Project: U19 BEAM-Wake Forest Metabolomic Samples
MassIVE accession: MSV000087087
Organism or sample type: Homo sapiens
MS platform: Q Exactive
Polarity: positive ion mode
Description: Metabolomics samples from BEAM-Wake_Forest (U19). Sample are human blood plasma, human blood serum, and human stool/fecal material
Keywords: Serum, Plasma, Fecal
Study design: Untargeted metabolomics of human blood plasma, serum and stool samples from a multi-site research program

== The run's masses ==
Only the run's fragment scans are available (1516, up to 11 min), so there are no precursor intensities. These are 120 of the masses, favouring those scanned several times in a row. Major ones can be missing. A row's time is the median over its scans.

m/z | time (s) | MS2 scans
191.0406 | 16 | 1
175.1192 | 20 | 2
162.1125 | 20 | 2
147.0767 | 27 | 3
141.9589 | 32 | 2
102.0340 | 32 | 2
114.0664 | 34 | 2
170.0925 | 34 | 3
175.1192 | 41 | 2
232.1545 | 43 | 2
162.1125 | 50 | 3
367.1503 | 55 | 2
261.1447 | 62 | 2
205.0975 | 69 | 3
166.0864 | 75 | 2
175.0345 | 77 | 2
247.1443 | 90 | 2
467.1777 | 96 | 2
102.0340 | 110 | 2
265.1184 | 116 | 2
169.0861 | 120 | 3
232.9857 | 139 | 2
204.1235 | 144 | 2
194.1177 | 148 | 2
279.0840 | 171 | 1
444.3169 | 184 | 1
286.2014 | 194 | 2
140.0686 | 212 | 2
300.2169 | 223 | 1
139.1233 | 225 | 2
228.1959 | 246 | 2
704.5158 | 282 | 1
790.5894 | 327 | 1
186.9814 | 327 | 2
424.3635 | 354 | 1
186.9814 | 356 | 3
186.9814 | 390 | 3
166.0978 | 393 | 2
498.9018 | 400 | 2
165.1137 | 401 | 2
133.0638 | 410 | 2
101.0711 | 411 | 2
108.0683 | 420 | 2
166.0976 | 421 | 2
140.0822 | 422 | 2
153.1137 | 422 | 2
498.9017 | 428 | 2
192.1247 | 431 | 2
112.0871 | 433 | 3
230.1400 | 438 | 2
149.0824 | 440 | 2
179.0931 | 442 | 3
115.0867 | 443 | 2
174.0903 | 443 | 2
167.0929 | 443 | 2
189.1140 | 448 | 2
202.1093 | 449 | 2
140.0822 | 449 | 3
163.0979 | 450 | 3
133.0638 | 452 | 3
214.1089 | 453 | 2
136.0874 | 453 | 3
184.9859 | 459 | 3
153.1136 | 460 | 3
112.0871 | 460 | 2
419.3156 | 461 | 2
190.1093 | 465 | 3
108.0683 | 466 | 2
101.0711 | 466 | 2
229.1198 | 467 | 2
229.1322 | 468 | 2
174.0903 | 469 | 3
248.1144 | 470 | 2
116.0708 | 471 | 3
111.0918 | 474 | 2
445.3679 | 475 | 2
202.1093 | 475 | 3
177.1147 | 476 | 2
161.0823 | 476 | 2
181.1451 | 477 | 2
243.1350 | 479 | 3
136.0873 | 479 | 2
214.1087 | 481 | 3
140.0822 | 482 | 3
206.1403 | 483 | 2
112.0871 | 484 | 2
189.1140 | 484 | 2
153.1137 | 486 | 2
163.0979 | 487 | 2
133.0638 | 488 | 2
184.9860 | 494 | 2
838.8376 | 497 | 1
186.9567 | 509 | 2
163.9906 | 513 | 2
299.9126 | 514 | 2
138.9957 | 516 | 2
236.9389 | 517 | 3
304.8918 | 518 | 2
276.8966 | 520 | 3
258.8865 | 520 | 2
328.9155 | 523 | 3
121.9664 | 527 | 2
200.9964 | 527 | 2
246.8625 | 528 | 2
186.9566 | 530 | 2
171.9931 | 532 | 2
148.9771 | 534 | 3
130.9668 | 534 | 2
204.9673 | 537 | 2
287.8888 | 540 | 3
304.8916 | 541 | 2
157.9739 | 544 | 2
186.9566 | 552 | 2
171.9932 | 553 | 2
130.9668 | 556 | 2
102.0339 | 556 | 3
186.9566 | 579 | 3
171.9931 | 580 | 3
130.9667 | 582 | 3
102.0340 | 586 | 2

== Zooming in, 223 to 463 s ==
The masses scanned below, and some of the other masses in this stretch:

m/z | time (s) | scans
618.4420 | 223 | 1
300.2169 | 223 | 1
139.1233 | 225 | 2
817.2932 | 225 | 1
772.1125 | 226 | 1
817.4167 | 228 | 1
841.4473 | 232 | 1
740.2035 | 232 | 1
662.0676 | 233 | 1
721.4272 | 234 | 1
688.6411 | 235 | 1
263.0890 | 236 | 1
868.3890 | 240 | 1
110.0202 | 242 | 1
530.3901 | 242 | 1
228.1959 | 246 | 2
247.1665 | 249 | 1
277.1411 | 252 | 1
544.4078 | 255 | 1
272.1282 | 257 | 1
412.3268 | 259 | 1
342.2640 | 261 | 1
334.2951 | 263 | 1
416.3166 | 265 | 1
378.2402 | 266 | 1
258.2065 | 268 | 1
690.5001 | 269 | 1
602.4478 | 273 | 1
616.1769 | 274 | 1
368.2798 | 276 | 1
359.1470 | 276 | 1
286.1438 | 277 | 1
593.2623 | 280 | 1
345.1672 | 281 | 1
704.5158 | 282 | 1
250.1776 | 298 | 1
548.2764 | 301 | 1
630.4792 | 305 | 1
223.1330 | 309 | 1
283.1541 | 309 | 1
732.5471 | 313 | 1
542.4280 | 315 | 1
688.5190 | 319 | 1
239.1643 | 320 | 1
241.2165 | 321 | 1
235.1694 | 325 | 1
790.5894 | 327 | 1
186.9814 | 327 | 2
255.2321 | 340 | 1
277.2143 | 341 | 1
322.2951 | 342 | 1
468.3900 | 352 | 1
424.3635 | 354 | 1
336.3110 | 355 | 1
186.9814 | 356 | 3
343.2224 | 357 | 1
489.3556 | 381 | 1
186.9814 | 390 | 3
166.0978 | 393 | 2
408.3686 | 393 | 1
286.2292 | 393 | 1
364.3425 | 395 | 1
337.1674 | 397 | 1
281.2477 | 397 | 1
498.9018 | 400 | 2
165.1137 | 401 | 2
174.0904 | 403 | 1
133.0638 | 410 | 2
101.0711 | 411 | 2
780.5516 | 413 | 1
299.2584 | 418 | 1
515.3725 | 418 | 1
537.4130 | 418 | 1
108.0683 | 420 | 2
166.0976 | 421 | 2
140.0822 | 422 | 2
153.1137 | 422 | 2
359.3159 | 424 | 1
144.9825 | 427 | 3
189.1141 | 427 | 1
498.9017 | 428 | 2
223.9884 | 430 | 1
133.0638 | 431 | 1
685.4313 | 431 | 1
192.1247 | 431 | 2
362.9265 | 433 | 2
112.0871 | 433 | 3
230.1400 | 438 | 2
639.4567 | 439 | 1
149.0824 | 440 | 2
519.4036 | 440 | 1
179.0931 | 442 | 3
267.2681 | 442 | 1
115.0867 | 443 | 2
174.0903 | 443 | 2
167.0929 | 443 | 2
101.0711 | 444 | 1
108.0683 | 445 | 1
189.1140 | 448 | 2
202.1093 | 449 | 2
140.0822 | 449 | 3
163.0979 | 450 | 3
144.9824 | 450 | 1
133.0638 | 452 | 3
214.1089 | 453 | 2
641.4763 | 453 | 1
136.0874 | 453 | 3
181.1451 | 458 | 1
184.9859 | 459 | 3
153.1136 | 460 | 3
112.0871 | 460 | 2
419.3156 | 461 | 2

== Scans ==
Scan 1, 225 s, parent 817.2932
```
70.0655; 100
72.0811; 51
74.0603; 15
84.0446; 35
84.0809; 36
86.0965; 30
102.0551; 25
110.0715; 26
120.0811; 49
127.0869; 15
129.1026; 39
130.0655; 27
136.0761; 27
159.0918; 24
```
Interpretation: Fragments with one fitting formula: 159.0918 C10H11N2+, 136.0761 C8H10NO+, 130.0655 C9H8N+, 129.1026 C6H13N2O+, 127.0869 C6H11N2O+, 120.0811 C8H10N+, 110.0715 C5H8N3+, 102.0551 C4H8NO2+, 86.0965 C5H12N+, 84.0809 C5H10N+, 84.0446 C4H6NO+, 74.0603 C3H8NO+, 72.0811 C4H10N+, 70.0655 C4H8N+. Possible markers: 159.0918 (tryptophan immonium), 136.0761 (tyrosine immonium), 130.0655 (indole methylene).

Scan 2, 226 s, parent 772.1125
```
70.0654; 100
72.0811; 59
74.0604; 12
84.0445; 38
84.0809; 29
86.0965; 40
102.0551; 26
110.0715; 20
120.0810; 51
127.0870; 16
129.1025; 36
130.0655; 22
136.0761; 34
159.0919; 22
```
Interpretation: Fragments with one fitting formula: 159.0919 C10H11N2+, 136.0761 C8H10NO+, 130.0655 C9H8N+, 129.1025 C6H13N2O+, 127.0870 C6H11N2O+, 120.0810 C8H10N+, 110.0715 C5H8N3+, 102.0551 C4H8NO2+, 86.0965 C5H12N+, 84.0809 C5H10N+, 84.0445 C4H6NO+, 74.0604 C3H8NO+, 72.0811 C4H10N+, 70.0654 C4H8N+. Possible markers: 159.0919 (tryptophan immonium), 136.0761 (tyrosine immonium), 130.0655 (indole methylene).

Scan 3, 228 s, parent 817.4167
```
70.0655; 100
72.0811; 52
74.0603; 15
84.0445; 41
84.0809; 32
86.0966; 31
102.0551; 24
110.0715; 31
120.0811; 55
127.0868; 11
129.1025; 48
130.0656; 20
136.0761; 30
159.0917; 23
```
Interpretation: Fragments with one fitting formula: 159.0917 C10H11N2+, 136.0761 C8H10NO+, 130.0656 C9H8N+, 129.1025 C6H13N2O+, 127.0868 C6H11N2O+, 120.0811 C8H10N+, 110.0715 C5H8N3+, 102.0551 C4H8NO2+, 86.0966 C5H12N+, 84.0809 C5H10N+, 84.0445 C4H6NO+, 74.0603 C3H8NO+, 72.0811 C4H10N+, 70.0655 C4H8N+. Possible markers: 159.0917 (tryptophan immonium), 136.0761 (tyrosine immonium), 130.0656 (indole methylene).

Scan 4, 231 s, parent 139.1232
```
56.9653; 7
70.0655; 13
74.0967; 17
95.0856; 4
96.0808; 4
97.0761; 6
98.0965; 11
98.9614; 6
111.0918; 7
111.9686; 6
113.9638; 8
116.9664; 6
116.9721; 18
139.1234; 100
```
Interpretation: Ion formula probably C8H15N2+. The call may need more than this one scan.

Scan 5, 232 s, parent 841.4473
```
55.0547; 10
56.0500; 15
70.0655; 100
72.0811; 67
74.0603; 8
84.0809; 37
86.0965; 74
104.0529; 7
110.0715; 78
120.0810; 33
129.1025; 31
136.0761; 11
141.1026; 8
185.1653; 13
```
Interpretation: Fragments with one fitting formula: 141.1026 C7H13N2O+, 136.0761 C8H10NO+, 129.1025 C6H13N2O+, 120.0810 C8H10N+, 110.0715 C5H8N3+, 86.0965 C5H12N+, 84.0809 C5H10N+, 74.0603 C3H8NO+, 72.0811 C4H10N+, 70.0655 C4H8N+, 56.0500 C3H6N+, 55.0547 C4H7+. Possible markers: 120.0810 (phenylalanine immonium), 110.0715 (histidine immonium), 86.0965 (leucine or isoleucine immonium).

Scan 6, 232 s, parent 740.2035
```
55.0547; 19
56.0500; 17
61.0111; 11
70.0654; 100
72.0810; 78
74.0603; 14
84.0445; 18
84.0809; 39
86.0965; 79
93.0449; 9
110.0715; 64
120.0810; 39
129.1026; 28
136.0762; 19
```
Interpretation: Fragments with one fitting formula: 136.0762 C8H10NO+, 129.1026 C6H13N2O+, 120.0810 C8H10N+, 110.0715 C5H8N3+, 93.0449 C5H5N2+, 86.0965 C5H12N+, 84.0809 C5H10N+, 84.0445 C4H6NO+, 74.0603 C3H8NO+, 72.0810 C4H10N+, 70.0654 C4H8N+, 56.0500 C3H6N+, 55.0547 C4H7+. Possible markers: 136.0762 (tyrosine immonium), 120.0810 (phenylalanine immonium), 110.0715 (histidine immonium).

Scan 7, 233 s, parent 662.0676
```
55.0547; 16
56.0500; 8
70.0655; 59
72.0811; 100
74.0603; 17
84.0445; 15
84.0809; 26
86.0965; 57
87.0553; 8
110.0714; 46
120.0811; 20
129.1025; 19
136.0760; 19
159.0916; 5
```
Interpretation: Fragments with one fitting formula: 159.0916 C10H11N2+, 136.0760 C8H10NO+, 129.1025 C6H13N2O+, 120.0811 C8H10N+, 110.0714 C5H8N3+, 87.0553 C3H7N2O+, 86.0965 C5H12N+, 84.0809 C5H10N+, 84.0445 C4H6NO+, 74.0603 C3H8NO+, 72.0811 C4H10N+, 70.0655 C4H8N+, 56.0500 C3H6N+, 55.0547 C4H7+. Possible markers: 136.0760 (tyrosine immonium), 120.0811 (phenylalanine immonium), 110.0714 (histidine immonium).

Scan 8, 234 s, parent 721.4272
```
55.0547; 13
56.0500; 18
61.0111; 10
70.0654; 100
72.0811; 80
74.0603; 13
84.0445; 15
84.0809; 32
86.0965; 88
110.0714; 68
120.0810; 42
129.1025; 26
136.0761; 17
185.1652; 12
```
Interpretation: Fragments with one fitting formula: 136.0761 C8H10NO+, 129.1025 C6H13N2O+, 120.0810 C8H10N+, 110.0714 C5H8N3+, 86.0965 C5H12N+, 84.0809 C5H10N+, 84.0445 C4H6NO+, 74.0603 C3H8NO+, 72.0811 C4H10N+, 70.0654 C4H8N+, 56.0500 C3H6N+, 55.0547 C4H7+. Possible markers: 136.0761 (tyrosine immonium), 120.0810 (phenylalanine immonium), 110.0714 (histidine immonium).

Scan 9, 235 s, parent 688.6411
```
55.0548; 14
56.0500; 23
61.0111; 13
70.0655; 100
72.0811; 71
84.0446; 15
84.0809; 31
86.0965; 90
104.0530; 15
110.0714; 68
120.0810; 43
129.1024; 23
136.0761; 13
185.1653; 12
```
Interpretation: Fragments with one fitting formula: 136.0761 C8H10NO+, 129.1024 C6H13N2O+, 120.0810 C8H10N+, 110.0714 C5H8N3+, 86.0965 C5H12N+, 84.0809 C5H10N+, 84.0446 C4H6NO+, 72.0811 C4H10N+, 70.0655 C4H8N+, 56.0500 C3H6N+, 55.0548 C4H7+. Possible markers: 120.0810 (phenylalanine immonium), 110.0714 (histidine immonium), 86.0965 (leucine or isoleucine immonium). Formula candidates: C48H82NO+ 0.23.

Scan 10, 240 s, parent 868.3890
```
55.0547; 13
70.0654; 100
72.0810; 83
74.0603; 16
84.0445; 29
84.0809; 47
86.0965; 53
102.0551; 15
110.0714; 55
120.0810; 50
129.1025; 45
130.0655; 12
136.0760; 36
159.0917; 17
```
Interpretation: Fragments with one fitting formula: 159.0917 C10H11N2+, 136.0760 C8H10NO+, 130.0655 C9H8N+, 129.1025 C6H13N2O+, 120.0810 C8H10N+, 110.0714 C5H8N3+, 102.0551 C4H8NO2+, 86.0965 C5H12N+, 84.0809 C5H10N+, 84.0445 C4H6NO+, 74.0603 C3H8NO+, 72.0810 C4H10N+, 70.0654 C4H8N+, 55.0547 C4H7+. Possible markers: 159.0917 (tryptophan immonium), 136.0760 (tyrosine immonium), 120.0810 (phenylalanine immonium).

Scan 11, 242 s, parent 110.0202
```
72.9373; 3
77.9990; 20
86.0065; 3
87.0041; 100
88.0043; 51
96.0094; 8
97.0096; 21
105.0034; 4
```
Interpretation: Likely inorganic or metal-containing ion. Estimated probability 0.91.

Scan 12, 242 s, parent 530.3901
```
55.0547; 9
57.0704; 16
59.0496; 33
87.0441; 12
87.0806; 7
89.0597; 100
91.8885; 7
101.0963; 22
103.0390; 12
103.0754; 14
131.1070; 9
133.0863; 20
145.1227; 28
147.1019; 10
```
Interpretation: Likely formula C25H52O10 ([M+NH4]+, ion C25H56NO10+). Estimated probability 0.81. Likely class: Organooxygen compounds.
Ranked candidates for C25H52O10 [M+NH4]+:
0.07 CCCCOCCOCCOCCOCCOCCOCCOCCOCCOCCOC(C)C
0.03 CCCCOCCOCCOCCOCCOCCOCCOCCOCCOCCOCCC (in silico)
0.90 something else
Annotated peaks:
55.0547 C4H7+
57.0704 C4H9+
59.0496 C3H7O+
87.0441 C4H7O2+
87.0806 C5H11O+
89.0597 C4H9O2+
101.0963 C6H13O+
103.0390 C4H7O3+
103.0754 C5H11O2+
131.1070 C7H15O2+
133.0863 C6H13O3+
145.1227 C8H17O2+
147.1019 C7H15O3+

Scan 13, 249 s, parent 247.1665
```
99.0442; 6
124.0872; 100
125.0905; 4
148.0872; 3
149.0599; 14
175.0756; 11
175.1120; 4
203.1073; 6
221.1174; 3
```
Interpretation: The ion is C12H19N6+. This scan alone may not settle the call. Estimated probability 0.94.
Annotated peaks:
124.0872 C6H10N3+

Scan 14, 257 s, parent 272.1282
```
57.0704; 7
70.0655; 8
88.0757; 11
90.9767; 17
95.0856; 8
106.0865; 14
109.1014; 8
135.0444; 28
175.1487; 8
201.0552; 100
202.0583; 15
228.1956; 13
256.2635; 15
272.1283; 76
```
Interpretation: Tentatively Piperyline, O=C(C=CC=Cc1ccc2c(c1)OCO2)N1CCCC1 (C16H17NO3, [M+H]+). Estimated probability 0.51. Likely class: Benzodioxoles.
Ranked candidates for C16H17NO3 [M+H]+:
0.51 Piperyline, O=C(C=CC=Cc1ccc2c(c1)OCO2)N1CCCC1
0.49 something else
Annotated peaks:
57.0704 C4H9+
70.0655 C4H8N+
88.0757 C4H10NO+
95.0856 C7H11+
106.0865 C4H12NO2+
109.1014 C8H13+
135.0444 C8H7O2+
201.0552 C12H9O3+
272.1283 C16H18NO3+ precursor

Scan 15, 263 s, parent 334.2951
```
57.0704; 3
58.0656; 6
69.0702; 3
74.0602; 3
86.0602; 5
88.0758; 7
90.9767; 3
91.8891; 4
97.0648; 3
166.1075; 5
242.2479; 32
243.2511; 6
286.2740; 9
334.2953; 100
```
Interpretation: Likely formula C18H40NO4 ([M]+, ion C18H40NO4+). Estimated probability 0.78.
Ranked candidates for C18H40NO4 [M]+:
0.14 CCCCCCCCCCCC[N+](CO)(CCO)CC(O)CO (in silico)
0.86 something else
Annotated peaks:
57.0704 C4H9+
58.0656 C3H8N+
69.0702 C5H9+
74.0602 C3H8NO+
86.0602 C4H8NO+
88.0758 C4H10NO+
97.0648 C6H9O+
166.1075 C6H16NO4+
242.2479 C15H32NO+
286.2740 C17H36NO2+
334.2953 C18H40NO4+ precursor

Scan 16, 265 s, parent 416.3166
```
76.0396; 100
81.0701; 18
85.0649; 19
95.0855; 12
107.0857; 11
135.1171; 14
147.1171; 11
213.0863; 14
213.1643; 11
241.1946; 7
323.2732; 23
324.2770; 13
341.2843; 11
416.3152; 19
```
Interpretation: [M+H-H2O]+ of C26H43NO4; probably Glycolithocholic acid, CC(CCC(=O)NCC(=O)O)C1CCC2C3CCC4CC(O)CCC4(C)C3CCC12C or a near isomer. Estimated probability 0.87. Likely class: Steroids and steroid derivatives.
Ranked candidates:
0.40 Glycolithocholic acid, CC(CCC(=O)NCC(=O)O)C1CCC2C3CCC4CC(O)CCC4(C)C3CCC12C as [M+H-H2O]+
0.03 CC(CCC(=O)NCC(=O)O)C1CCC2C3CCC4CC=CCC4(C)C3CCC12C as [M+H]+ (in silico)
0.57 something else
Annotated peaks:
76.0396 C2H6NO2+
81.0701 C6H9+
85.0649 C5H9O+
95.0855 C7H11+
107.0857 C8H11+
135.1171 C10H15+
147.1171 C11H15+
213.1643 C16H21+
241.1946 C18H25+
323.2732 C24H35+
341.2843 C24H37O+
416.3152 C26H42NO3+ precursor

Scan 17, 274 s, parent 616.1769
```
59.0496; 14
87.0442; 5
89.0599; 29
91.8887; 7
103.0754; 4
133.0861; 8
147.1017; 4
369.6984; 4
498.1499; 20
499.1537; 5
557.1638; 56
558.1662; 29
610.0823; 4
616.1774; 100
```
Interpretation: Fragments with one fitting formula: 147.1017 C7H15O3+, 133.0861 C6H13O3+, 103.0754 C5H11O2+, 89.0599 C4H9O2+, 87.0442 C4H7O2+, 59.0496 C3H7O+. Possible markers: 89.0599 (polyethylene glycol unit).

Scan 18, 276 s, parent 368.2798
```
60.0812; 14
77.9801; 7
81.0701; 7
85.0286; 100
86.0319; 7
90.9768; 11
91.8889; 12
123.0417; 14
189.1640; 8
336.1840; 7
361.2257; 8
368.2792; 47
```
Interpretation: The ion is C21H38NO4+. Estimated probability 0.96. Likely class: Fatty Acyls. This scan alone may not settle the call.
Annotated peaks:
60.0812 C3H10N+
81.0701 C6H9+
85.0286 C4H5O2+
189.1640 C14H21+
368.2792 C21H38NO4+ precursor

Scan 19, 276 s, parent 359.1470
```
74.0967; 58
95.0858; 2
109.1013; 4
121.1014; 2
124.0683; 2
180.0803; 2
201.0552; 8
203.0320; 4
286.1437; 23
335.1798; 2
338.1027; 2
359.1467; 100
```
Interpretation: The ion is C18H24NaO6+. This ion alone may not settle the call.

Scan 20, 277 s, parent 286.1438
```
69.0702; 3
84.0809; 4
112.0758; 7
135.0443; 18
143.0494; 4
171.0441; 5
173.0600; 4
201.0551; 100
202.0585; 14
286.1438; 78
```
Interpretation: C17H19NO3, seen as [M+H]+. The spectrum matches Piperine, O=C(C=CC=Cc1ccc2c(c1)OCO2)N1CCCCC1 (MSI level 2). Belongs to Alkaloids and derivatives.
Annotated peaks:
69.0702 C5H9+
84.0809 C5H10N+ tetrahydropyridinium (piperidine type)
112.0758 C6H10NO+ from *C(=O)N1CCCCC1
135.0443 C8H7O2+
143.0494 C10H7O+
171.0441 C11H7O2+
173.0600 C11H9O2+ from *C=CC=Cc1ccc2c(c1)OCO2
201.0551 C12H9O3+ from *C(=O)C=CC=Cc1ccc2c(c1)OCO2
286.1438 C17H20NO3+ precursor

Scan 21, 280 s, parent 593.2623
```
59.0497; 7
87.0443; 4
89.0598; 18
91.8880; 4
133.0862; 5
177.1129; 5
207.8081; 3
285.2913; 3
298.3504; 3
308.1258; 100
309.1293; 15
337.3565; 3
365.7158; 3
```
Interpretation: Comes out with scan 20, and the two masses fit one molecule, C17H19NO3, as [M+H]+ there and [2M+Na]+ here. The ion is then C34H38N2NaO6+.
Annotated peaks:
59.0497 C3H7O+
308.1258 C17H19NNaO3+

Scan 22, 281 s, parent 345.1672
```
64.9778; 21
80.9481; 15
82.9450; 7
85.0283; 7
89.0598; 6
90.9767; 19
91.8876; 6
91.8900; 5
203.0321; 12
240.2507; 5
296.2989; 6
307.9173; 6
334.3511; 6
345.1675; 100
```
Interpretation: Ion formula probably C18H26NaO5+. This ion alone may not settle the call.

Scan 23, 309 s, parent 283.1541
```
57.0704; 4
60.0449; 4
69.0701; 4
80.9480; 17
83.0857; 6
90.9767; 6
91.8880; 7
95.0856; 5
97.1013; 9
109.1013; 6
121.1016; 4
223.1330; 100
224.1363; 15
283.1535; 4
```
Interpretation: Likely formula C15H22O5 ([M+H]+, ion C15H23O5+). Estimated probability 0.85.
Annotated peaks:
57.0704 C4H9+
69.0701 C5H9+
83.0857 C6H11+
95.0856 C7H11+
97.1013 C7H13+
109.1013 C8H13+
223.1330 C13H19O3+
283.1535 C15H23O5+ precursor

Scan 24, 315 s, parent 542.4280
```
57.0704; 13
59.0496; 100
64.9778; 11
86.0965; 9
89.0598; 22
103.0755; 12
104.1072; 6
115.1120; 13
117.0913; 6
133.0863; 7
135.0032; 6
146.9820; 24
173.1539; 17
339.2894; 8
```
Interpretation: Fragments with one fitting formula: 173.1539 C10H21O2+, 133.0863 C6H13O3+, 117.0913 C6H13O2+, 115.1120 C7H15O+, 104.1072 C5H14NO+, 103.0755 C5H11O2+, 89.0598 C4H9O2+, 86.0965 C5H12N+, 59.0496 C3H7O+, 57.0704 C4H9+. Possible markers: 89.0598 (polyethylene glycol unit).

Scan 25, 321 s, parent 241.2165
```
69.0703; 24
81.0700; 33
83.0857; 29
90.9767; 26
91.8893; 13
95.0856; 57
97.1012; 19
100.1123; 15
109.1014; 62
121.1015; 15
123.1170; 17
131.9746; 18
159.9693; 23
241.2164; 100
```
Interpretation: Likely formula C15H28O2 ([M+H]+, ion C15H29O2+). Estimated probability 0.90.
Annotated peaks:
69.0703 C5H9+
81.0700 C6H9+
83.0857 C6H11+
95.0856 C7H11+
97.1012 C7H13+
109.1014 C8H13+
121.1015 C9H13+
123.1170 C9H15+
241.2164 C15H29O2+ precursor

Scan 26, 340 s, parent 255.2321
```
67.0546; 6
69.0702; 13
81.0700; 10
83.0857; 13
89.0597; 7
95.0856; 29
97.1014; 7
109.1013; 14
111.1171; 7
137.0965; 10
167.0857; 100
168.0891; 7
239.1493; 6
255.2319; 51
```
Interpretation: The ion is C16H31O2+.

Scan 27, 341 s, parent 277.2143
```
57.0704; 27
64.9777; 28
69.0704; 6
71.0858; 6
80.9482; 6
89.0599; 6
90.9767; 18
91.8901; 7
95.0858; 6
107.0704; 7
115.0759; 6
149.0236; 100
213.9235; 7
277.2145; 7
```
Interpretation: Fragments with one fitting formula: 115.0759 C6H11O2+, 107.0704 C4H11O3+, 95.0858 C7H11+, 89.0599 C4H9O2+, 71.0858 C5H11+, 69.0704 C5H9+, 57.0704 C4H9+.

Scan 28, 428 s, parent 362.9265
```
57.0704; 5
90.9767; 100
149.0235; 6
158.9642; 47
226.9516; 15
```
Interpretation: Likely salt cluster ion. Estimated probability 0.94.

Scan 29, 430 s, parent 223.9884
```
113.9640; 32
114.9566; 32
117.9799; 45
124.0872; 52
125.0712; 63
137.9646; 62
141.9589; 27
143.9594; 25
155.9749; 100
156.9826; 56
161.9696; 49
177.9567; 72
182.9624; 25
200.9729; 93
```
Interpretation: Likely inorganic or metal-containing ion. Estimated probability 0.80.

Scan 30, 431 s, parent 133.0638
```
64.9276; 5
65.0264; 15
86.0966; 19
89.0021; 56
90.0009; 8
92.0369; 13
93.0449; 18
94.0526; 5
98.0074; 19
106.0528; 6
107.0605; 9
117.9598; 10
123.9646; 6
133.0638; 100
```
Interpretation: Losses from the precursor: HCN to 106.0528. Fragments with one fitting formula: 93.0449 C5H5N2+, 86.0966 C5H12N+. Possible markers: 86.0966 (leucine or isoleucine immonium).

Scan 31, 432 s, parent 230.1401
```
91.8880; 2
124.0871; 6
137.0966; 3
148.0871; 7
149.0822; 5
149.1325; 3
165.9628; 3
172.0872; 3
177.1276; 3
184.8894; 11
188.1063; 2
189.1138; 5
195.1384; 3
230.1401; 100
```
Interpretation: Ion formula probably C12H16N5+. This scan alone may not settle the call. Estimated probability 0.85.
Annotated peaks:
124.0871 C6H10N3+
148.0871 C8H10N3+
149.0822 C7H9N4+
172.0872 C10H10N3+
188.1063 C10H12N4+•
189.1138 C10H13N4+
230.1401 C12H16N5+ precursor

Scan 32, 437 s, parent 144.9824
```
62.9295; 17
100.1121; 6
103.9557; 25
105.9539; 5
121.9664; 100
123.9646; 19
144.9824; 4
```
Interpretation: Likely inorganic or metal-containing ion. Estimated probability 0.80.

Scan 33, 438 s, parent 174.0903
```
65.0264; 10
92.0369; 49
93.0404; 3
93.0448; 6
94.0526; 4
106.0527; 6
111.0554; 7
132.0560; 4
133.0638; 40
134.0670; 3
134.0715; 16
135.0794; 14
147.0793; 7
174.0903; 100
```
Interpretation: Losses from the precursor: HCN to 147.0793. Fragments with one fitting formula: 134.0715 C7H8N3+, 132.0560 C7H6N3+.

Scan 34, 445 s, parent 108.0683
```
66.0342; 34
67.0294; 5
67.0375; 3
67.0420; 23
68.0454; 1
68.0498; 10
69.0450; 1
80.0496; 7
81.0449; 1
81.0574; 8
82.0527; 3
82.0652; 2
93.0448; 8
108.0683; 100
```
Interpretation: Losses from the precursor: HCN to 81.0574. Fragments with one fitting formula: 93.0448 C5H5N2+, 80.0496 C5H6N+, 68.0498 C4H6N+, 67.0294 C3H3N2+, 66.0342 C4H4N+.

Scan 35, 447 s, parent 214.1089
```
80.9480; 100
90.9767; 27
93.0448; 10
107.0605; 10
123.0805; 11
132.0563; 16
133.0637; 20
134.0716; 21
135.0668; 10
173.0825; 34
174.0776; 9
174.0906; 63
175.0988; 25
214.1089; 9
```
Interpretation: The ion is C11H12N5+. This scan alone may not settle the call. Estimated probability 0.94.
Annotated peaks:
93.0448 C5H5N2+
107.0605 C6H7N2+
132.0563 C7H6N3+
133.0637 C7H7N3+•
134.0716 C7H8N3+
135.0668 C6H7N4+
173.0825 C9H9N4+
174.0776 C8H8N5+
174.0906 C9H10N4+•
175.0988 C9H11N4+
214.1089 C11H12N5+ precursor

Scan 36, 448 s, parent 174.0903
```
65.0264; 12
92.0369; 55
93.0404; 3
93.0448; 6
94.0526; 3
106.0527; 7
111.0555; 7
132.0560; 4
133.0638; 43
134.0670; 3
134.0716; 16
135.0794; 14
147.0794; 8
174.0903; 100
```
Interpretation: Losses from the precursor: HCN to 147.0794. Fragments with one fitting formula: 134.0716 C7H8N3+, 132.0560 C7H6N3+.

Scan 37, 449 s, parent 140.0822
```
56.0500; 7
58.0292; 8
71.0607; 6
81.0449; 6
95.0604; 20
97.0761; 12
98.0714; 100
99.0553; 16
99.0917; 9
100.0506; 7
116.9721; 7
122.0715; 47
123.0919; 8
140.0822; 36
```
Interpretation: Likely formula C6H9N3O ([M+H]+, ion C6H10N3O+). Estimated probability 0.85.
Annotated peaks:
56.0500 C3H6N+
58.0292 C2H4NO+
71.0607 C3H7N2+
81.0449 C4H5N2+
95.0604 C5H7N2+
97.0761 C5H9N2+
98.0714 C4H8N3+
99.0553 C4H7N2O+
100.0506 C3H6N3O+
122.0715 C6H8N3+
140.0822 C6H10N3O+ precursor

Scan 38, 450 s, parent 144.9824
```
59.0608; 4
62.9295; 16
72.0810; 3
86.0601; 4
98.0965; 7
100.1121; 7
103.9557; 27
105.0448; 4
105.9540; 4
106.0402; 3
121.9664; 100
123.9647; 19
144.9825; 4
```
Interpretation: Likely inorganic or metal-containing ion. Estimated probability 0.80.

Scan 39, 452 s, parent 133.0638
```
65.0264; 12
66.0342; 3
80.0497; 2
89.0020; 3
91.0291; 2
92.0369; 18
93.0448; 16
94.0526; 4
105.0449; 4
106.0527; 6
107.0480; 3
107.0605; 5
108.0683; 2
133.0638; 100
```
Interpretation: Losses from the precursor: HCN to 106.0527. Fragments with one fitting formula: 105.0449 C6H5N2+, 93.0448 C5H5N2+, 91.0291 C5H3N2+, 66.0342 C4H4N+.

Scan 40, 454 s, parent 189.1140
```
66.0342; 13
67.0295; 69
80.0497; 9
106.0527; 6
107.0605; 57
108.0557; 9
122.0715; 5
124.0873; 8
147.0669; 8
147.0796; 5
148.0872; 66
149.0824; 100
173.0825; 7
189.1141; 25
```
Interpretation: Ion formula probably C10H13N4+. Estimated probability 0.69.
Annotated peaks:
66.0342 C4H4N+
67.0295 C3H3N2+
80.0497 C5H6N+
107.0605 C6H7N2+
108.0557 C5H6N3+
122.0715 C6H8N3+
124.0873 C6H10N3+
147.0669 C7H7N4+
148.0872 C8H10N3+
149.0824 C7H9N4+
173.0825 C9H9N4+
189.1141 C10H13N4+ precursor

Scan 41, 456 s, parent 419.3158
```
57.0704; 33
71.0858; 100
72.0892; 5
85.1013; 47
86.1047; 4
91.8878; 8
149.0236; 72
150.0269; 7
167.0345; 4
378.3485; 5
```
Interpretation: Formula candidates: C26H43O4+ 0.89. The first would be C26H42O4 as [M+H]+. Under C26H43O4+: assigned ions: 149.0236 C8H5O3+, 85.1013 C6H13+, 71.0858 C5H11+, 57.0704 C4H9+.

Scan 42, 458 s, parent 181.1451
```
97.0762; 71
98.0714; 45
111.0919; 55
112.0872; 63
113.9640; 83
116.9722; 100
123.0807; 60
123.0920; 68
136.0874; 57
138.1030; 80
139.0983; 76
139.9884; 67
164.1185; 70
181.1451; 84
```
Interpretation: The ion is C9H17N4+. This scan alone may not settle the call. Estimated probability 0.96.
Annotated peaks:
97.0762 C5H9N2+
98.0714 C4H8N3+
111.0919 C6H11N2+
112.0872 C5H10N3+
123.0920 C7H11N2+
136.0874 C7H10N3+
138.1030 C7H12N3+
139.0983 C6H11N4+
164.1185 C9H14N3+
181.1451 C9H17N4+ precursor

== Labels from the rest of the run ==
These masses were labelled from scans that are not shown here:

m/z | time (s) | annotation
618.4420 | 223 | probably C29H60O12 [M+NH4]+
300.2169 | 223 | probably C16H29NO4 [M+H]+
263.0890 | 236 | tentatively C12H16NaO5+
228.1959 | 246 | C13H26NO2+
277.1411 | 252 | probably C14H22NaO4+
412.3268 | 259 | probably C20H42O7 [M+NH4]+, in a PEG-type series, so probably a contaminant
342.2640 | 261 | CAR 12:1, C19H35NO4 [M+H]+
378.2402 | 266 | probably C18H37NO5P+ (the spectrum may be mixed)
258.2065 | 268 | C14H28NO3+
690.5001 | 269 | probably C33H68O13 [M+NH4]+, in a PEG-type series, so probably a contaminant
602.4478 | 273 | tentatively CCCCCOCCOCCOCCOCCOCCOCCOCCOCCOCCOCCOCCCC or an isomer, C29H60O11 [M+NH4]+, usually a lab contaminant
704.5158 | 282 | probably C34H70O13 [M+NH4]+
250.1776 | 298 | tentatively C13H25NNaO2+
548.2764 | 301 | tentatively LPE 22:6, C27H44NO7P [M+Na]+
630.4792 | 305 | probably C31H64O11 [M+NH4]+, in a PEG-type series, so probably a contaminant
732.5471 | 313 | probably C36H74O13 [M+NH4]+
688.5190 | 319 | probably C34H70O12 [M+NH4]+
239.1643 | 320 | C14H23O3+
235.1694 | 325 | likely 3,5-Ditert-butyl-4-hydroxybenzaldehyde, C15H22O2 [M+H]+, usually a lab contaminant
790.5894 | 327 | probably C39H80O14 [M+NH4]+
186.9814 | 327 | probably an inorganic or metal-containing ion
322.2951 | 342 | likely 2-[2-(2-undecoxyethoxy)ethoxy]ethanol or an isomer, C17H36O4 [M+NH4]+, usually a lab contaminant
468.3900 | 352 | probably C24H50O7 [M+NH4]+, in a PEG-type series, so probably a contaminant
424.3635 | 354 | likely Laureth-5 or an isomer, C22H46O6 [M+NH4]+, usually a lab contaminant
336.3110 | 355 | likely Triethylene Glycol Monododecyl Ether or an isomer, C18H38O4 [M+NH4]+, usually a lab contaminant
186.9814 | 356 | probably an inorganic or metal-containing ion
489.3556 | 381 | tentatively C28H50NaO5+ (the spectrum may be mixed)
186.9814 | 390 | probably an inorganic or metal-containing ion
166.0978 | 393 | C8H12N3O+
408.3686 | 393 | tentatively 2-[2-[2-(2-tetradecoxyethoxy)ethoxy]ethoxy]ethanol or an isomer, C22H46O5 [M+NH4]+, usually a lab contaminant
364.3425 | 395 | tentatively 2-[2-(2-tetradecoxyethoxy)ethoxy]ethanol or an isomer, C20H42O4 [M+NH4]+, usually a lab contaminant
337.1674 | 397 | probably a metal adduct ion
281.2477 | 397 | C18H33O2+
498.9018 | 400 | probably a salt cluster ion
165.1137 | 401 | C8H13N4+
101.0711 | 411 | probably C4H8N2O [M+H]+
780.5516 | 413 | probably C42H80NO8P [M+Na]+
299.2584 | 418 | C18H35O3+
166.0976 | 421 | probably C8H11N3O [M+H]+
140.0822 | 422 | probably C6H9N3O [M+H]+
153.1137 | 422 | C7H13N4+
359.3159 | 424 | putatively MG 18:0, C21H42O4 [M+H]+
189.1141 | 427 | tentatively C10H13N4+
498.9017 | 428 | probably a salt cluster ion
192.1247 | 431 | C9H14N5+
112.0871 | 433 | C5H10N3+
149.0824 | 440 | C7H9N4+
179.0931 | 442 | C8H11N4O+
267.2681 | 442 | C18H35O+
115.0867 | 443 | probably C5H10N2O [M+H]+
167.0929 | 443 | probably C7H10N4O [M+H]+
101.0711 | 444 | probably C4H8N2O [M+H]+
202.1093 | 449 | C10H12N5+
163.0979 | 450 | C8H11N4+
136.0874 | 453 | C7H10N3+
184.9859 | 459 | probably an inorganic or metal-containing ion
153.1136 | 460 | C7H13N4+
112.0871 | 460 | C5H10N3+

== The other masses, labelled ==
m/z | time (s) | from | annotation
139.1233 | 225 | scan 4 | tentatively C8H15N2+
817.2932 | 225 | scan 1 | not assigned
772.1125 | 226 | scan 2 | not assigned
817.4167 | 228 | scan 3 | not assigned
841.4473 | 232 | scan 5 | not assigned
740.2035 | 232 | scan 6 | not assigned
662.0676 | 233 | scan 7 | not assigned
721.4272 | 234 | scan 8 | not assigned
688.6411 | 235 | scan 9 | not assigned
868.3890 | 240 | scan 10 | not assigned
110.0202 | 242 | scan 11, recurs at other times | probably an inorganic or metal-containing ion (perhaps background, or a peak's tail)
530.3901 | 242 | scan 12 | probably C25H52O10 [M+NH4]+
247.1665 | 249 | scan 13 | probably C12H19N6+
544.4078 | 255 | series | probably an ethoxylated polymer, in a series with steps of C2H4O
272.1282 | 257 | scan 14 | tentatively Piperyline, C16H17NO3 [M+H]+
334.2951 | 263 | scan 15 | probably C18H40NO4 [M]+
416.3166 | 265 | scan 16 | likely Glycolithocholic acid or an isomer, C26H43NO4 [M+H-H2O]+
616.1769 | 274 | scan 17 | not assigned
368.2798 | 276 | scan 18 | probably C21H38NO4+
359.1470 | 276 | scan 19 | probably C18H24NaO6+
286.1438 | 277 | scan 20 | putatively Piperine, C17H19NO3 [M+H]+
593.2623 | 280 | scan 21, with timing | probably [2M+Na]+ of the molecule that gives 286.1438 (putatively Piperine)
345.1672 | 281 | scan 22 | tentatively C18H26NaO5+
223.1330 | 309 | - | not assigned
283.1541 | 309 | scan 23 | probably C15H22O5 [M+H]+
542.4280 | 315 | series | probably an ethoxylated polymer, in a series with steps of C2H4O
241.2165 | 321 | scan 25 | probably C15H28O2 [M+H]+
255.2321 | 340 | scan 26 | probably C16H31O2+
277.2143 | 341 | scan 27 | not assigned
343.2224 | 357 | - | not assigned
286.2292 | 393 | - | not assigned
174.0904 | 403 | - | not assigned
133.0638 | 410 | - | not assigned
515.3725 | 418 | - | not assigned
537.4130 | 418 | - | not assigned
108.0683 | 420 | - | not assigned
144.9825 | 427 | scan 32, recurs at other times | probably an inorganic or metal-containing ion (perhaps background, or a peak's tail)
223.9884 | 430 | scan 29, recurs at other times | probably an inorganic or metal-containing ion (perhaps background, or a peak's tail)
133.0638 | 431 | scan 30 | not assigned
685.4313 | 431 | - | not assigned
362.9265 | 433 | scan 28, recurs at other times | probably a salt cluster ion (perhaps background, or a peak's tail)
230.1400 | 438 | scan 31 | tentatively C12H16N5+
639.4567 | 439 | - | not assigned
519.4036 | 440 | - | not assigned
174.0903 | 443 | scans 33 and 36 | not assigned
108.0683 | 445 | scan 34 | not assigned
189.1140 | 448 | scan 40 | tentatively C10H13N4+
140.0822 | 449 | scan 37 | probably C6H9N3O [M+H]+
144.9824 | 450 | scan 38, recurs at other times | probably an inorganic or metal-containing ion (perhaps background, or a peak's tail)
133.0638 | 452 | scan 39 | not assigned
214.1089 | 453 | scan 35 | probably C11H12N5+
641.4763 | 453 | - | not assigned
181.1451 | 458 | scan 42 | probably C9H17N4+
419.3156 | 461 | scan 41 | not assigned

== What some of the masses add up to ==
- At 277 s, 2 masses probably come from one molecule, putatively Piperine (C17H19NO3): 286.1438 [M+H]+ and 593.2623 [2M+Na]+.